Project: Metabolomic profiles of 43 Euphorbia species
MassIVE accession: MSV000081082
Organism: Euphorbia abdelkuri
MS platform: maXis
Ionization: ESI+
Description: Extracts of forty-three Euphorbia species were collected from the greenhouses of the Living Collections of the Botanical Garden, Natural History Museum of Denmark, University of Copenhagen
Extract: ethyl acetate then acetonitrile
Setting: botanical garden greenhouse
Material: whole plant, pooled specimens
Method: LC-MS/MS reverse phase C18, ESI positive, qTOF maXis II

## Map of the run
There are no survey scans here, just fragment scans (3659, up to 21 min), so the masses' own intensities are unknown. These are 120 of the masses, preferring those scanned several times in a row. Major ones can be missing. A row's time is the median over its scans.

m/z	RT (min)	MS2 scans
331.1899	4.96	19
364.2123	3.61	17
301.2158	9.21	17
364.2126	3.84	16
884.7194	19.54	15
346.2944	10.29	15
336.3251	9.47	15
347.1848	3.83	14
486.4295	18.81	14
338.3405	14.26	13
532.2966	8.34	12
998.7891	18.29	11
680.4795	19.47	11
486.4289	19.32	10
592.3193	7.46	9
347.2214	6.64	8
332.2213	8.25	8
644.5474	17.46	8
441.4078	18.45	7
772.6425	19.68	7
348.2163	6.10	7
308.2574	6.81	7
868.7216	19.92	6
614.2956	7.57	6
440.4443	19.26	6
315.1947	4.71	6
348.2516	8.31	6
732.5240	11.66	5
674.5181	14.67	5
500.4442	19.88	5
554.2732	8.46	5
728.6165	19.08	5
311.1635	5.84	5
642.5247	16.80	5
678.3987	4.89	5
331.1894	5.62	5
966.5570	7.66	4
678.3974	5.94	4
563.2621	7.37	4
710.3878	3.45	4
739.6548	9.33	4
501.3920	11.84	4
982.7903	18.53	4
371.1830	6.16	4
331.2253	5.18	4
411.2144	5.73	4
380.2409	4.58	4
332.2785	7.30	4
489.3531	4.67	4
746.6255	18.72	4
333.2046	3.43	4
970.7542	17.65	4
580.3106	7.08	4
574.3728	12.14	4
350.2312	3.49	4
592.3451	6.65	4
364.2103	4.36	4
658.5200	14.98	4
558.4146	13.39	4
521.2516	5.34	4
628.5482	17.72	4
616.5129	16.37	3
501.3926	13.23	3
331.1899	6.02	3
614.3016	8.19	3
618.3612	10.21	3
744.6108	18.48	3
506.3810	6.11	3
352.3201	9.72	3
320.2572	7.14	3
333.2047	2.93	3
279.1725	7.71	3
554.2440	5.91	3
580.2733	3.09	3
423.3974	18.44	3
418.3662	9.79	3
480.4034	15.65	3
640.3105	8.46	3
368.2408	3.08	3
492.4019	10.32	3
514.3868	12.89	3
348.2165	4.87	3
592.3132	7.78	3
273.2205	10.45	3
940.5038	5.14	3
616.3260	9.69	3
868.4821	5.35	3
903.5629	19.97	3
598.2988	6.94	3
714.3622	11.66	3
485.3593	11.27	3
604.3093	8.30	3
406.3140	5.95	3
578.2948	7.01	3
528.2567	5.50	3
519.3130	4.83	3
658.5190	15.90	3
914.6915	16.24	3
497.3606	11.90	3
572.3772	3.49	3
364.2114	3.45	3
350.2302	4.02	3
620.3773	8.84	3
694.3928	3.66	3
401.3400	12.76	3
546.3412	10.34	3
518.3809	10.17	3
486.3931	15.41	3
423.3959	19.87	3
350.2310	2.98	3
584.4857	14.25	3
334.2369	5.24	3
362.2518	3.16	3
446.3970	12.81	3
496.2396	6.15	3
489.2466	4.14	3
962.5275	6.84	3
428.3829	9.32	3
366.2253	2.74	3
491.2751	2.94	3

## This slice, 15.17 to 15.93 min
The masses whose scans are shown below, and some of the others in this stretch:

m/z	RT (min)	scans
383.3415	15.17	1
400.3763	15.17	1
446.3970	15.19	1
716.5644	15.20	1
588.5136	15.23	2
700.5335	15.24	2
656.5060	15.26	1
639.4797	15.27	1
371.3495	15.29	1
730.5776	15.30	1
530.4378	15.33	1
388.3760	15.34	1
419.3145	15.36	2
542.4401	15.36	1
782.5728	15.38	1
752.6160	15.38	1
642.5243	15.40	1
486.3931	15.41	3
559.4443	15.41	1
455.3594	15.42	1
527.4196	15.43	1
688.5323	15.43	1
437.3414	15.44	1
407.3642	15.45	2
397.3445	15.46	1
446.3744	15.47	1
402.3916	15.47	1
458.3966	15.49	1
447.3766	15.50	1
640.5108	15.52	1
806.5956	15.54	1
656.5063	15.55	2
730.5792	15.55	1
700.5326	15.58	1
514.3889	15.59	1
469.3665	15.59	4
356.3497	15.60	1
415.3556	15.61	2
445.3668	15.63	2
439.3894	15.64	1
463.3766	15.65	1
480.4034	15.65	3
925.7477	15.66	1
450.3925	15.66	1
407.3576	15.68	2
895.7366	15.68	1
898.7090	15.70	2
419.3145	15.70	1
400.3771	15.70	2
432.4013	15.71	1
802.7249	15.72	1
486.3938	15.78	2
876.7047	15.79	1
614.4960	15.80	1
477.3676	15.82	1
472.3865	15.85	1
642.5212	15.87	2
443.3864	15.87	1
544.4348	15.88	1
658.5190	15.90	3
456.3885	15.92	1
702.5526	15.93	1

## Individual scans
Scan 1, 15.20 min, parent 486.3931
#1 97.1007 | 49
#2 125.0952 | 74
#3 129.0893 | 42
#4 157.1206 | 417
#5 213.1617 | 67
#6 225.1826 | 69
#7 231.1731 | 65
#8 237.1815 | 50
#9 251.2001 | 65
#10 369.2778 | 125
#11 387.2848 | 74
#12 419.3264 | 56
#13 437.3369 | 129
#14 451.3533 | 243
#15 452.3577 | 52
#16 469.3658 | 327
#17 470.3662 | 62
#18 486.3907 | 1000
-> Losses from the precursor: NH3 to 469.3658. Ranked ion formulas (unconfirmed): C31H52NO3+, score 0.66. Under C31H52NO3+: fragment formulas: 469.3658 C31H49O3+, 451.3533 C31H47O2+, 437.3369 C30H45O2+, 419.3264 C30H43O+, 369.2778 C25H37O2+, 251.2001 C16H27O2+, 231.1731 C16H23O+, 225.1826 C14H25O2+, 213.1617 C16H21+, 157.1206 C9H17O2+, 129.0893 C7H13O2+, 125.0952 C8H13O+, 97.1007 C7H13+. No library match.

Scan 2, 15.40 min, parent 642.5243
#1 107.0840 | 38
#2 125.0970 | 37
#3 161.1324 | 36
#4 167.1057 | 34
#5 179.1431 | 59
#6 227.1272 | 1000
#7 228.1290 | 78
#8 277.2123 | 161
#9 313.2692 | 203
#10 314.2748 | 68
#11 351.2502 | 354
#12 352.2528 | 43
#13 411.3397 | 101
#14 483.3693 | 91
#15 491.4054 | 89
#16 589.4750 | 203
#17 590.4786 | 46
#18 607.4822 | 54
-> Best ion formula, uncertain: C35H73NNaO7+.
Annotated peaks:
  227.1272: C12H19O4+
  351.2502: C21H35O4+

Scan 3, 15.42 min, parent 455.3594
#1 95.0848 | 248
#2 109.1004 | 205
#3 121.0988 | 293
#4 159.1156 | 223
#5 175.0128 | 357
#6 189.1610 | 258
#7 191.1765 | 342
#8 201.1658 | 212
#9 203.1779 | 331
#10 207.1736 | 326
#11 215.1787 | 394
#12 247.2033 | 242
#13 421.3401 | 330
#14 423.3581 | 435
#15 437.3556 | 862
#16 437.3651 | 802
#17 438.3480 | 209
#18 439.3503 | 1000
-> Low-mass fragments fit 159.1156 C12H15+, 109.1004 C8H13+, 95.0848 C7H11+. No confident formula. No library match.

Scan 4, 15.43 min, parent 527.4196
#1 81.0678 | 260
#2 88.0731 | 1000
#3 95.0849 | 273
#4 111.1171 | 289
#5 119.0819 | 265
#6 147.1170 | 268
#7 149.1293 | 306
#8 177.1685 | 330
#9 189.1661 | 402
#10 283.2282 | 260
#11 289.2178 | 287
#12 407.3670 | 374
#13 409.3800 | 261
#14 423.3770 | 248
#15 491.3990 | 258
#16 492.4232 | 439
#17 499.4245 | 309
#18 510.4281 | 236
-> Losses from the precursor: CO to 499.4245, 2 H2O to 491.3990. Low-mass fragments fit 95.0849 C7H11+. No confident formula. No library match.

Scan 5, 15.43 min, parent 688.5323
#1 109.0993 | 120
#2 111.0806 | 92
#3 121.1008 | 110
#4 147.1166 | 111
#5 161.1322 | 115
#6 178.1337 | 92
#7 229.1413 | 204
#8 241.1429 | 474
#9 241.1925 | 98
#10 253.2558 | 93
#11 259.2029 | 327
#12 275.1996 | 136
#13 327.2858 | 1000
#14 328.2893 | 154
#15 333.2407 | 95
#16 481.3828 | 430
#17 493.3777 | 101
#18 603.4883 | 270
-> Low-mass fragments fit 147.1166 C11H15+. No confident formula. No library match.

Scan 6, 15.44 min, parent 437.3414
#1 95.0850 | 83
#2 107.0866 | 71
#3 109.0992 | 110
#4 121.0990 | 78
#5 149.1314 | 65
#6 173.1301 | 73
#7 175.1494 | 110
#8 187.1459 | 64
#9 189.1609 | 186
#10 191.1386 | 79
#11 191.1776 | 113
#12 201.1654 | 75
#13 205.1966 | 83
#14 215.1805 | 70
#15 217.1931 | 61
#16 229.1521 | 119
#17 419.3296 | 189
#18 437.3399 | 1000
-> Best ion formula, uncertain: C30H45O2+. May be an in-source fragment.

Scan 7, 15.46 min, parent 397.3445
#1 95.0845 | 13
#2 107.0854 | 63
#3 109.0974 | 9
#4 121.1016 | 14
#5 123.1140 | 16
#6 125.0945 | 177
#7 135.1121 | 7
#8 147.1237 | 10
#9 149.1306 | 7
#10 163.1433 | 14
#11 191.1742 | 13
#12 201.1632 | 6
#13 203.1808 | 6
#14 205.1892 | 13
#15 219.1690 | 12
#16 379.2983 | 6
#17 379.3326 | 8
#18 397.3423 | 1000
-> Likely formula C28H44O ([M+H]+, ion C28H45O+).
Structure candidates for C28H44O [M+H]+, most likely first:
  Vitamin D2, C=C1CCC(O)CC1=CC=C1CCCC2(C)C1CCC2C(C)C=CC(C)C(C)C, p=0.30
  CC1(C)CCC2CCC34C(=CCC5C6(C)CCC(O)C(C)(C)C6CC3C54C)C2C1, p=0.05
  C=C1C=C2C3CC(O)CCC3(C)CCC2C2(C)CCC3C(C)(C)CCCC3(C)C12, p=0.03
  not listed, p=0.62
Annotated peaks:
  95.0845: C7H11+
  107.0854: C8H11+
  125.0945: C8H13O+
  379.3326: C28H43+ loss of H2O
  397.3423: C28H45O+ (precursor)

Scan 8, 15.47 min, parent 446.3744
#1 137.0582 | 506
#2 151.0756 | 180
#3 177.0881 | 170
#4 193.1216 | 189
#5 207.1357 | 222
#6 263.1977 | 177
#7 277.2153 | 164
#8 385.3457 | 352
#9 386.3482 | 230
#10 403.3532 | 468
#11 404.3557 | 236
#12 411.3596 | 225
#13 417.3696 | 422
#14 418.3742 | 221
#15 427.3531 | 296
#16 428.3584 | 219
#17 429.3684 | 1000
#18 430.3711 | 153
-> No confident formula. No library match.

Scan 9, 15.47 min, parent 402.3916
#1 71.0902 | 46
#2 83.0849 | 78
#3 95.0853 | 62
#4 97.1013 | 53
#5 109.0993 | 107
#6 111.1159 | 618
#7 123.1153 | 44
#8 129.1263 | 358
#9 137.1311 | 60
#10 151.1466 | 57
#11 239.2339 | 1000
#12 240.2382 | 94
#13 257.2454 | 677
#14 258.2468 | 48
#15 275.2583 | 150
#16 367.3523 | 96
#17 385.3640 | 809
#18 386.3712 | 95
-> Best ion formula, uncertain: C24H52NO3+.
Annotated peaks:
  83.0849: C6H11+
  95.0853: C7H11+
  97.1013: C7H13+
  111.1159: C8H15+
  123.1153: C9H15+
  129.1263: C8H17O+
  137.1311: C10H17+
  151.1466: C11H19+
  257.2454: C16H33O2+
  385.3640: C24H49O3+ loss of NH3

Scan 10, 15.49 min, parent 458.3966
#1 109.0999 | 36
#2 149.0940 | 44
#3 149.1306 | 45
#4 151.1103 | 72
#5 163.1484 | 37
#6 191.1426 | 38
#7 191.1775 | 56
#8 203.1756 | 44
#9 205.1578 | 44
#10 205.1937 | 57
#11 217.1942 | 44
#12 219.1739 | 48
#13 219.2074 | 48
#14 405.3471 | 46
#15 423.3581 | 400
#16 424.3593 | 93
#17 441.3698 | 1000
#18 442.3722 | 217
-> The ion is C30H52NO2+.
Annotated peaks:
  151.1103: C10H15O+
  205.1578: C14H21O+
  205.1937: C15H25+
  217.1942: C16H25+
  219.1739: C15H23O+
  405.3471: C30H45+ loss of 2 H2O + NH3
  423.3581: C30H47O+ loss of H2O + NH3
  441.3698: C30H49O2+ loss of NH3

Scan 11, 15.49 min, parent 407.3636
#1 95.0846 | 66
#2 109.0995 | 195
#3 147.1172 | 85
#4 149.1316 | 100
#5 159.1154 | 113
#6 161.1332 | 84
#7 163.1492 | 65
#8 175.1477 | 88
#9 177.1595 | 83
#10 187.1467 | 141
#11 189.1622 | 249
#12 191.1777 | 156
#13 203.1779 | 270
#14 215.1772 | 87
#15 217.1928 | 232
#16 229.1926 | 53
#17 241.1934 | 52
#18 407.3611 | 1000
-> Low-mass fragments fit 159.1154 C12H15+, 95.0846 C7H11+. Ranked ion formulas (unconfirmed): C30H47+, score 0.14. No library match.

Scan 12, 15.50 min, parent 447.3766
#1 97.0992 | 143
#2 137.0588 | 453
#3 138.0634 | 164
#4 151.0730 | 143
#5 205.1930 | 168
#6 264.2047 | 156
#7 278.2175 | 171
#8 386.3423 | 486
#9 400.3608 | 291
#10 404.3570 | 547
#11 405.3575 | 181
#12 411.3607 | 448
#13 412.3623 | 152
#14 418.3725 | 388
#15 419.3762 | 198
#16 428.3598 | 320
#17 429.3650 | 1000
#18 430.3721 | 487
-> Losses from the precursor: H2O to 429.3650. Ranked ion formulas (unconfirmed): C24H51N2O5+, score 0.32. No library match.

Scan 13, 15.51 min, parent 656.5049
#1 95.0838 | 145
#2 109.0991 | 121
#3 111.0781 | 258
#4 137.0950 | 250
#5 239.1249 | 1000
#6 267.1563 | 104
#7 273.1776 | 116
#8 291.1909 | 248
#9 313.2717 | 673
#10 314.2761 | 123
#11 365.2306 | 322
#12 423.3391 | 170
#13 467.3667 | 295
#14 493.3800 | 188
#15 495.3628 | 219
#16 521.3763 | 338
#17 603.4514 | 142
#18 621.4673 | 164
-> Losses from the precursor: H2O + NH3 to 621.4673. No confident formula. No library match.

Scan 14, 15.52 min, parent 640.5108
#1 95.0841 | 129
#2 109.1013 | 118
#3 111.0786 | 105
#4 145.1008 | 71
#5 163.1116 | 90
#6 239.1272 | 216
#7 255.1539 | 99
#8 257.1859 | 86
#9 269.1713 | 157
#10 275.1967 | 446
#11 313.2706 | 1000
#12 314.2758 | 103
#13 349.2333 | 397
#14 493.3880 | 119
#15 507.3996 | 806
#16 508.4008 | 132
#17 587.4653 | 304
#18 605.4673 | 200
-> Best ion formula, uncertain: C37H70NO7+.
Annotated peaks:
  95.0841: C7H11+
  109.1013: C8H13+
  145.1008: C11H13+
  163.1116: C11H15O+
  239.1272: C13H19O4+
  313.2706: C19H37O3+
  349.2333: C21H33O4+
  507.3996: C31H55O5+
  587.4653: C37H63O5+ loss of 2 H2O + NH3

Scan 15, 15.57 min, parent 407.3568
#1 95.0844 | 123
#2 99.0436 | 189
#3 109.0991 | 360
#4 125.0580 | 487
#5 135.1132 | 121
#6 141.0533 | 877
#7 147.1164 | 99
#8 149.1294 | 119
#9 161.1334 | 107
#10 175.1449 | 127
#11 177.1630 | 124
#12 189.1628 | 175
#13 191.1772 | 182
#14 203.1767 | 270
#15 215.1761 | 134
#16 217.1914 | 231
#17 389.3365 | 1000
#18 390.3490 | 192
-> Low-mass fragments fit 147.1164 C11H15+, 99.0436 C5H7O2+, 95.0844 C7H11+. No confident formula. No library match.

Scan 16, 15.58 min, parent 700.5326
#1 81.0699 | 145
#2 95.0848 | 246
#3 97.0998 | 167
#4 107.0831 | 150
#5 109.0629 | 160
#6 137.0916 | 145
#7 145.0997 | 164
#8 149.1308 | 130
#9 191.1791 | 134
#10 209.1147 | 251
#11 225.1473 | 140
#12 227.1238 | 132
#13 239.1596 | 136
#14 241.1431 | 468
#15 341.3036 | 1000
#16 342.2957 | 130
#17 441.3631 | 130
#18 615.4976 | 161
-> Best ion formula, uncertain: C39H74NO9+.

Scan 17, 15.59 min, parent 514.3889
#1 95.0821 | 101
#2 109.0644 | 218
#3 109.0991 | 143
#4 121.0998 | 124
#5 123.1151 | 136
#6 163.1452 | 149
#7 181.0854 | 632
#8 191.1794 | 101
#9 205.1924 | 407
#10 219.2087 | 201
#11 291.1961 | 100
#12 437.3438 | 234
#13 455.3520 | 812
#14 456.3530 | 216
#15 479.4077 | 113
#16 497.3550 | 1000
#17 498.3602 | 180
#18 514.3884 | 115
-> Low-mass fragments fit 109.0644 C7H9O+. No confident formula. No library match.

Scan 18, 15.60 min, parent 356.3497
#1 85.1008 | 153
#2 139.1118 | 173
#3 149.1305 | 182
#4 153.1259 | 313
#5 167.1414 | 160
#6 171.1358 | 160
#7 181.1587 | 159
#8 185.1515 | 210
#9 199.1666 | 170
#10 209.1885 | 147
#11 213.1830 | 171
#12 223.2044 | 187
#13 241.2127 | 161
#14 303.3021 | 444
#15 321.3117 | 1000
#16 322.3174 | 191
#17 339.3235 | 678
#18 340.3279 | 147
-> Best ion formula, uncertain: C22H46NO2+.
Annotated peaks:
  85.1008: C6H13+
  153.1259: C10H17O+
  167.1414: C11H19O+
  171.1358: C10H19O2+
  185.1515: C11H21O2+
  213.1830: C13H25O2+
  303.3021: C22H39+ loss of 2 H2O + NH3
  321.3117: C22H41O+ loss of H2O + NH3
  339.3235: C22H43O2+ loss of NH3

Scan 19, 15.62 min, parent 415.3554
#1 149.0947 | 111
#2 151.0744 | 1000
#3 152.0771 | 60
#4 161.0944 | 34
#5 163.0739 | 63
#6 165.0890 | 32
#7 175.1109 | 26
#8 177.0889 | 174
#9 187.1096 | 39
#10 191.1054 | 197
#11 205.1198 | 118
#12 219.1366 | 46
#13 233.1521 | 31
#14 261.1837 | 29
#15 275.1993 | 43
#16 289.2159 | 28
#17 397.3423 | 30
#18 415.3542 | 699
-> The ion is C28H47O2+.
Annotated peaks:
  149.0947: C10H13O+
  151.0744: C9H11O2+
  163.0739: C10H11O2+
  177.0889: C11H13O2+
  191.1054: C12H15O2+
  219.1366: C14H19O2+
  275.1993: C18H27O2+
  415.3542: C28H47O2+ (precursor)

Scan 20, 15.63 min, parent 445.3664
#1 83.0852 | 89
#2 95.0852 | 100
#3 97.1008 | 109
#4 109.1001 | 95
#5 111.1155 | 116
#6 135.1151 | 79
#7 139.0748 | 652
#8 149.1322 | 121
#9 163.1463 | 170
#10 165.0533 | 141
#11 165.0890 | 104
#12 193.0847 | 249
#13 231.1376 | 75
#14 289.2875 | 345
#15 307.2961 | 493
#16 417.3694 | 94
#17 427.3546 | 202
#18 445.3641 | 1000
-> The ion is C29H49O3+.
Annotated peaks:
  83.0852: C6H11+
  95.0852: C7H11+
  97.1008: C7H13+
  109.1001: C8H13+
  111.1155: C8H15+
  135.1151: C10H15+
  139.0748: C8H11O2+
  163.1463: C12H19+
  165.0533: C9H9O3+
  165.0890: C10H13O2+
  193.0847: C11H13O3+
  289.2875: C21H37+
  307.2961: C21H39O+
  417.3694: C28H49O2+ loss of CO
  427.3546: C29H47O2+ loss of H2O
  445.3641: C29H49O3+ (precursor)

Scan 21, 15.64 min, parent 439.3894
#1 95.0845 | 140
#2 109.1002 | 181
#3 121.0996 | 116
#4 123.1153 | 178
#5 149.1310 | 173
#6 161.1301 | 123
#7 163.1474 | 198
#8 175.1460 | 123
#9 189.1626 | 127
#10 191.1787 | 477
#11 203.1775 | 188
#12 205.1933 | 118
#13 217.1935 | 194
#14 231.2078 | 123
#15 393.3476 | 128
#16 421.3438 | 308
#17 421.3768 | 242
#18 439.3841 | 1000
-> Losses from the precursor: H2O to 421.3768, C2H6O to 393.3476. Low-mass fragments fit 163.1474 C12H19+, 123.1153 C9H15+, 109.1002 C8H13+, 95.0845 C7H11+. No confident formula. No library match.

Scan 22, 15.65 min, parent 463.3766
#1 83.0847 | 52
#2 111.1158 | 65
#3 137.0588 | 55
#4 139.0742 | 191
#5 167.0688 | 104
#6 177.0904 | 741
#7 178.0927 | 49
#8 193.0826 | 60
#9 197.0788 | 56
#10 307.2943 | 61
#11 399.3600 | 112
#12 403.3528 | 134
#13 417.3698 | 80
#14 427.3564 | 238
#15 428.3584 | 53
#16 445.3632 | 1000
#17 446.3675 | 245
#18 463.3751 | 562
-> Likely formula C29H50O4 ([M+H]+, ion C29H51O4+).
Structure candidates for C29H50O4 [M+H]+, most likely first:
  CC1=C(C)C(=O)C2(CCC(C)(O)CCCC(C)CCCC(C)CCCC(C)C)OC2(C)C1=O, p=0.12
  Alpha-Tocospiro A, CC(=O)C1(O)C(C)=C(C)C(=O)C12CCC(C)(CCCC(C)CCCC(C)CCCC(C)C)O2, p=0.11
  CC1=C(CCC(C)(O)CCCC(C)CCCC(C)CCCC(C)C)C(=O)C2(C)OC2(C)C1=O, p=0.11
  CC(=O)C12OC(C)(CCCC(C)CCCC(C)CCCC(C)C)CCC1(O)C(=O)C(C)=C2C, p=0.05
  CC1=C2CCC(C)(CCCC(C)CCCC(C)CCCC(C)C)OC23OC3(C)C(C)(O)C1=O, p=0.03
  not listed, p=0.58
Annotated peaks:
  83.0847: C6H11+
  111.1158: C8H15+
  137.0588: C8H9O2+
  139.0742: C8H11O2+
  167.0688: C9H11O3+
  177.0904: C11H13O2+
  197.0788: C10H13O4+
  399.3600: C28H47O+ loss of CH2O2 + H2O
  403.3528: C27H47O2+ loss of C2H4O2
  417.3698: C28H49O2+ loss of CH2O2
  445.3632: C29H49O3+ loss of H2O
  463.3751: C29H51O4+ (precursor)

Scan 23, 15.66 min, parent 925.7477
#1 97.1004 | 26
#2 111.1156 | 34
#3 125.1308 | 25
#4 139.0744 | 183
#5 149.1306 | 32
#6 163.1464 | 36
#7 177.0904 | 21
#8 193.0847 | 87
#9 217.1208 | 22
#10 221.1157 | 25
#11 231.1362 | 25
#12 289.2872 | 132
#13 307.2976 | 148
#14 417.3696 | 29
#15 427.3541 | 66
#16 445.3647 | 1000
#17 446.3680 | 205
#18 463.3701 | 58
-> Comes out with scan 22, and together they fit one molecule, C29H50O4, as [M+H]+ there and [2M+H]+ here. The ion is then C58H101O8+.
Annotated peaks:
  139.0744: C8H11O2+
  193.0847: C11H13O3+
  289.2872: C21H37+
  307.2976: C21H39O+
  427.3541: C29H47O2+
  445.3647: C29H49O3+

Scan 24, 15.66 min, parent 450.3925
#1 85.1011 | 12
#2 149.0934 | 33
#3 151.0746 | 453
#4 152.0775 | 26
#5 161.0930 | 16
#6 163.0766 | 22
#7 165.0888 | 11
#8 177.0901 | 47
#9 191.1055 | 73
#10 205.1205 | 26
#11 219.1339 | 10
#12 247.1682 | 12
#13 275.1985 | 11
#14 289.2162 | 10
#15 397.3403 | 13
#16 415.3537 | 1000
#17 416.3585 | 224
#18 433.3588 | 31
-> Likely formula C28H48O3 ([M+NH4]+, ion C28H52NO3+). Likely class: Prenol lipids.
Annotated peaks:
  151.0746: C9H11O2+
  177.0901: C11H13O2+
  191.1055: C12H15O2+
  415.3537: C28H47O2+ loss of H2O + NH3

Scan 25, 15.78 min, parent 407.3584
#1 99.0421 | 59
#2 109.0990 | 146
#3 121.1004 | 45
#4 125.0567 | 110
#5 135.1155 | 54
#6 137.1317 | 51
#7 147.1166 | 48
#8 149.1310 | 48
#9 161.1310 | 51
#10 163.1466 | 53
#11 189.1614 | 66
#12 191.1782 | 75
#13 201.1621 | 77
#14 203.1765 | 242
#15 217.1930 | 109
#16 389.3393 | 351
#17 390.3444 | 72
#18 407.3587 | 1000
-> Low-mass fragments fit 163.1466 C12H19+, 161.1310 C12H17+, 137.1317 C10H17+, 135.1155 C10H15+. No confident formula. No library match.

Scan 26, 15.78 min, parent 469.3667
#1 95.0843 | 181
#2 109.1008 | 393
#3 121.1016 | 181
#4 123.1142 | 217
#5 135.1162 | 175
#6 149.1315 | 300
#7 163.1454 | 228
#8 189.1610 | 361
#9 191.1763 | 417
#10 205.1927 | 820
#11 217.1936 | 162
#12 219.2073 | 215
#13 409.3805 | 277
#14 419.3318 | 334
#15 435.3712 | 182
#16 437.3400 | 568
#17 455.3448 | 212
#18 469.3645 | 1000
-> The ion is C31H49O3+. A better scan would help confirm this.

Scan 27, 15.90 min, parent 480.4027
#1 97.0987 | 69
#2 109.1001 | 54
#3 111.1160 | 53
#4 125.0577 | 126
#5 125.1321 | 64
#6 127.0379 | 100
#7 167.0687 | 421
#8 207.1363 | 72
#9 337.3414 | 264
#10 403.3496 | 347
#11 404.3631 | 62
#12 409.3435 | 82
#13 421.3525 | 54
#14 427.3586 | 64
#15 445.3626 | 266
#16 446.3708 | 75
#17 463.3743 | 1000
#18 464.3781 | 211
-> This mass peaks at the same time as that of scan 22, and the two masses fit one molecule, C29H50O4, as [M+H]+ there and [M+NH4]+ here. The ion is then C29H54NO4+.
Structure candidates for C29H50O4 [M+NH4]+, most likely first:
  Alpha-Tocospiro A, CC(=O)C1(O)C(C)=C(C)C(=O)C12CCC(C)(CCCC(C)CCCC(C)CCCC(C)C)O2, p=0.37
  CC(=O)C12OC(C)(CCCC(C)CCCC(C)CCCC(C)C)CCC1(O)C(=O)C(C)=C2C, p=0.15
  not listed, p=0.48
Annotated peaks:
  109.1001: C8H13+
  111.1160: C8H15+
  125.1321: C9H17+
  127.0379: C6H7O3+
  167.0687: C9H11O3+
  207.1363: C13H19O2+
  409.3435: C29H45O+
  445.3626: C29H49O3+ loss of H2O + NH3
  463.3743: C29H51O4+ loss of NH3

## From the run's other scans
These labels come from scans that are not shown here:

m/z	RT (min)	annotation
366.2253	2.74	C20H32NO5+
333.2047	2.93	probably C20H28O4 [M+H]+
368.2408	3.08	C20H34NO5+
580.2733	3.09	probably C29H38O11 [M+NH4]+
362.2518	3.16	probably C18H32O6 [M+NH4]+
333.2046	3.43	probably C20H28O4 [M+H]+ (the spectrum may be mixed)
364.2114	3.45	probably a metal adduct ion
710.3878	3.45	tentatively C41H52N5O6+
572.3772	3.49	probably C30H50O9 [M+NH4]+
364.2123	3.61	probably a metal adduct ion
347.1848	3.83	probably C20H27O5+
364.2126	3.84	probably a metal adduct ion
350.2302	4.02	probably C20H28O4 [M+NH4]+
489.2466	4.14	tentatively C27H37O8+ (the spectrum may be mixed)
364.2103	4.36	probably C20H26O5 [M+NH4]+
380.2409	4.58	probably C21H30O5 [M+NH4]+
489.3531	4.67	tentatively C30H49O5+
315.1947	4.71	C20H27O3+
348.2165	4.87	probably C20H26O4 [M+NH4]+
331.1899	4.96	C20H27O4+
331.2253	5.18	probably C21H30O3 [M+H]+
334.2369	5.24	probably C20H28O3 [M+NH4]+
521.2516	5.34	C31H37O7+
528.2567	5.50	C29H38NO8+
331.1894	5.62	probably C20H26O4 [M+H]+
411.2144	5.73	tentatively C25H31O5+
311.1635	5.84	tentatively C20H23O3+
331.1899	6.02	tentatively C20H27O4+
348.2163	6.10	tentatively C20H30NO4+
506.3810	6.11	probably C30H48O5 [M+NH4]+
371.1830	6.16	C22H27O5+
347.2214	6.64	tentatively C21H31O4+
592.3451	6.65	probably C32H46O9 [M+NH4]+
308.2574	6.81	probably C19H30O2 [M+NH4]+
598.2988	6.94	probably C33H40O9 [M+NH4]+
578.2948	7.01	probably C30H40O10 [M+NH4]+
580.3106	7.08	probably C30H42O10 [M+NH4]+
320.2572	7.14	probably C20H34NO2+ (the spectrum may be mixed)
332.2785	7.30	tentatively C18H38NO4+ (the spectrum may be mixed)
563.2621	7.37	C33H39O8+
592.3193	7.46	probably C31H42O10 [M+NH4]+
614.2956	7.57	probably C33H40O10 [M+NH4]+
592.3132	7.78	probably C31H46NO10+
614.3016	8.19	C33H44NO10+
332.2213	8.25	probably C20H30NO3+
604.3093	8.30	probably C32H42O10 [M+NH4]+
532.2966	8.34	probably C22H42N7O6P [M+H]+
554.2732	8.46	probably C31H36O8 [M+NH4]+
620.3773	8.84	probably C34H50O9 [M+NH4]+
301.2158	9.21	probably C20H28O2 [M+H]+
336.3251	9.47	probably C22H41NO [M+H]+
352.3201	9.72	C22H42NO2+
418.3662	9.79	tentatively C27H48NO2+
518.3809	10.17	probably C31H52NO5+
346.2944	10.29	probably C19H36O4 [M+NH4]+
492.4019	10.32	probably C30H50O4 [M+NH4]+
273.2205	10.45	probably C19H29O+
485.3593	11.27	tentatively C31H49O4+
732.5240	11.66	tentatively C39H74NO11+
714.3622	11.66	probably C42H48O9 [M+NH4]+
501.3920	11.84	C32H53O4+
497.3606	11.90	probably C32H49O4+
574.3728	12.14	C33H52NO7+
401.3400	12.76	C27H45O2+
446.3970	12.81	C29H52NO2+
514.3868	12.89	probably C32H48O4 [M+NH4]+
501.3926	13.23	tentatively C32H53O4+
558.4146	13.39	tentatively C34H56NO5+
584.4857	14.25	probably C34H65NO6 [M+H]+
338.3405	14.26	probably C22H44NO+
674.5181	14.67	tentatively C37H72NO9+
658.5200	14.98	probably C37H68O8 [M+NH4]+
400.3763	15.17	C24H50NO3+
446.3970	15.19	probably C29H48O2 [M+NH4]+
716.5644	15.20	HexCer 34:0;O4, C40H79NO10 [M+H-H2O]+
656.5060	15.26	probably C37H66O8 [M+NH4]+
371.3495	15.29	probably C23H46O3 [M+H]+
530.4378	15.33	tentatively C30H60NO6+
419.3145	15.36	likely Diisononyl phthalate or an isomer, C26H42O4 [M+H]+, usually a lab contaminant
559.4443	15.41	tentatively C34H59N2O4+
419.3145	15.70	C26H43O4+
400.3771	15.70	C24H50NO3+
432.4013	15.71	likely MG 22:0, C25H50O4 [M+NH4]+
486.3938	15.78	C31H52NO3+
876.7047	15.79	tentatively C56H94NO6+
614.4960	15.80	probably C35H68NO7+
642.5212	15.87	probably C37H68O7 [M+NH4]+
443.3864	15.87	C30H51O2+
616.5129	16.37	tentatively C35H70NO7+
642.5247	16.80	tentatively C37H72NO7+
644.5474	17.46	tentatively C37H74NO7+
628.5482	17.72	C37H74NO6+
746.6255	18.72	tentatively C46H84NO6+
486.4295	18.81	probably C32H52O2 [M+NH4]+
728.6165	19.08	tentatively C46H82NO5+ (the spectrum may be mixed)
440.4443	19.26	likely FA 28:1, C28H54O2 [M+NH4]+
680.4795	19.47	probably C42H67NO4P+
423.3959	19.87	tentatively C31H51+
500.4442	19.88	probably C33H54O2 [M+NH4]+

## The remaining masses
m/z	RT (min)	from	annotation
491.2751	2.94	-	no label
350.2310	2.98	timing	probably [M+NH4]+ of the molecule that gives 333.2047 (C20H28O4)
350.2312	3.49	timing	probably [M+NH4]+ of the molecule that gives 333.2046 (C20H28O4)
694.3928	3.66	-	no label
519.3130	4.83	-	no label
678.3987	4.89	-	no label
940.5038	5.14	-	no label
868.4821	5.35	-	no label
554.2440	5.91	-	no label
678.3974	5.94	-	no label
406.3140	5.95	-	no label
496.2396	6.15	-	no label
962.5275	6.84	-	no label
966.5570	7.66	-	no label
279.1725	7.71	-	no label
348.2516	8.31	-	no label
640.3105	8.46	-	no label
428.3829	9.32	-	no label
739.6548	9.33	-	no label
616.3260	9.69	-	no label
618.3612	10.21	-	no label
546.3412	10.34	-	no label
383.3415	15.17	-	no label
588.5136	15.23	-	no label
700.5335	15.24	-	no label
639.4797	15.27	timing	probably [M+H]+ of the molecule that gives 656.5060 (C37H66O8)
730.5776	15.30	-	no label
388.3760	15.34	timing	probably [M+NH4]+ of the molecule that gives 371.3495 (C23H46O3)
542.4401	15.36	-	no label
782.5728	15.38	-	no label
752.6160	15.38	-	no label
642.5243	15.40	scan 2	tentatively C35H73NNaO7+
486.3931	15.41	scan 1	no label
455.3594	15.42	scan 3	no label
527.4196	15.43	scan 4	no label
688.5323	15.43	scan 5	no label
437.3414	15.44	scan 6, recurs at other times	tentatively C30H45O2+ (perhaps background, or a peak's tail)
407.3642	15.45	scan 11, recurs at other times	no label (perhaps background, or a peak's tail)
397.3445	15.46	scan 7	probably C28H44O [M+H]+
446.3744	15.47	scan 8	no label
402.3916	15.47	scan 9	tentatively C24H52NO3+
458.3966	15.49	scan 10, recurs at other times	C30H52NO2+ (perhaps background, or a peak's tail)
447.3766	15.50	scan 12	no label
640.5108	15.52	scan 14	tentatively C37H70NO7+
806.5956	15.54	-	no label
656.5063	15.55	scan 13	no label
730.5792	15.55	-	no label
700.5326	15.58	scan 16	tentatively C39H74NO9+
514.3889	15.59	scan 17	no label
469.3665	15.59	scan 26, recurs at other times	probably C31H49O3+ (perhaps background, or a peak's tail)
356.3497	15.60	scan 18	tentatively C22H46NO2+
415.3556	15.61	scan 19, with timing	probably [M+H-H2O]+ of the molecule that gives 450.3925 (C28H48O3)
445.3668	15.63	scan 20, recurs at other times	C29H49O3+ (perhaps background, or a peak's tail)
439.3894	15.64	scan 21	no label
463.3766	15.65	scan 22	probably C29H50O4 [M+H]+
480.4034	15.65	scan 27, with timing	probably [M+NH4]+ of the molecule that gives 463.3766 (C29H50O4)
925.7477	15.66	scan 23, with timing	probably [2M+H]+ of the molecule that gives 463.3766 (C29H50O4)
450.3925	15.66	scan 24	probably C28H48O3 [M+NH4]+
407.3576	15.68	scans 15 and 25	no label
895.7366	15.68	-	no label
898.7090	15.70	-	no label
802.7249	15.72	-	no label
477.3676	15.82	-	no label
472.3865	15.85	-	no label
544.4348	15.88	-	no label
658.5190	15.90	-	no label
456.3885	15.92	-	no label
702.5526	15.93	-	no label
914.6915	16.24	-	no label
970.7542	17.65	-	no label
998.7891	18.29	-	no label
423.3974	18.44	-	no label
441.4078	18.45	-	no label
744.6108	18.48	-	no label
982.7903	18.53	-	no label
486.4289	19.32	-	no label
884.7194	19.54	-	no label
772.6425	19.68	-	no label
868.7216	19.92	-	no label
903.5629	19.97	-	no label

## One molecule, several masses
- At 2.93 min, 2 masses probably come from one molecule, C20H28O4: 333.2047 [M+H]+ and 350.2310 [M+NH4]+.
- At 3.43 min, 2 masses probably come from one molecule, C20H28O4: 333.2046 [M+H]+ and 350.2312 [M+NH4]+.
- At 15.26 min, 2 masses probably come from one molecule, C37H66O8: 656.5060 [M+NH4]+ and 639.4797 [M+H]+.
- At 15.29 min, 2 masses probably come from one molecule, C23H46O3: 371.3495 [M+H]+ and 388.3760 [M+NH4]+.
- At 15.65 min, 3 masses probably come from one molecule, C29H50O4: 463.3766 [M+H]+, 480.4034 [M+NH4]+ and 925.7477 [2M+H]+.
- At 15.66 min, 2 masses probably come from one molecule, C28H48O3: 450.3925 [M+NH4]+ and 415.3556 [M+H-H2O]+.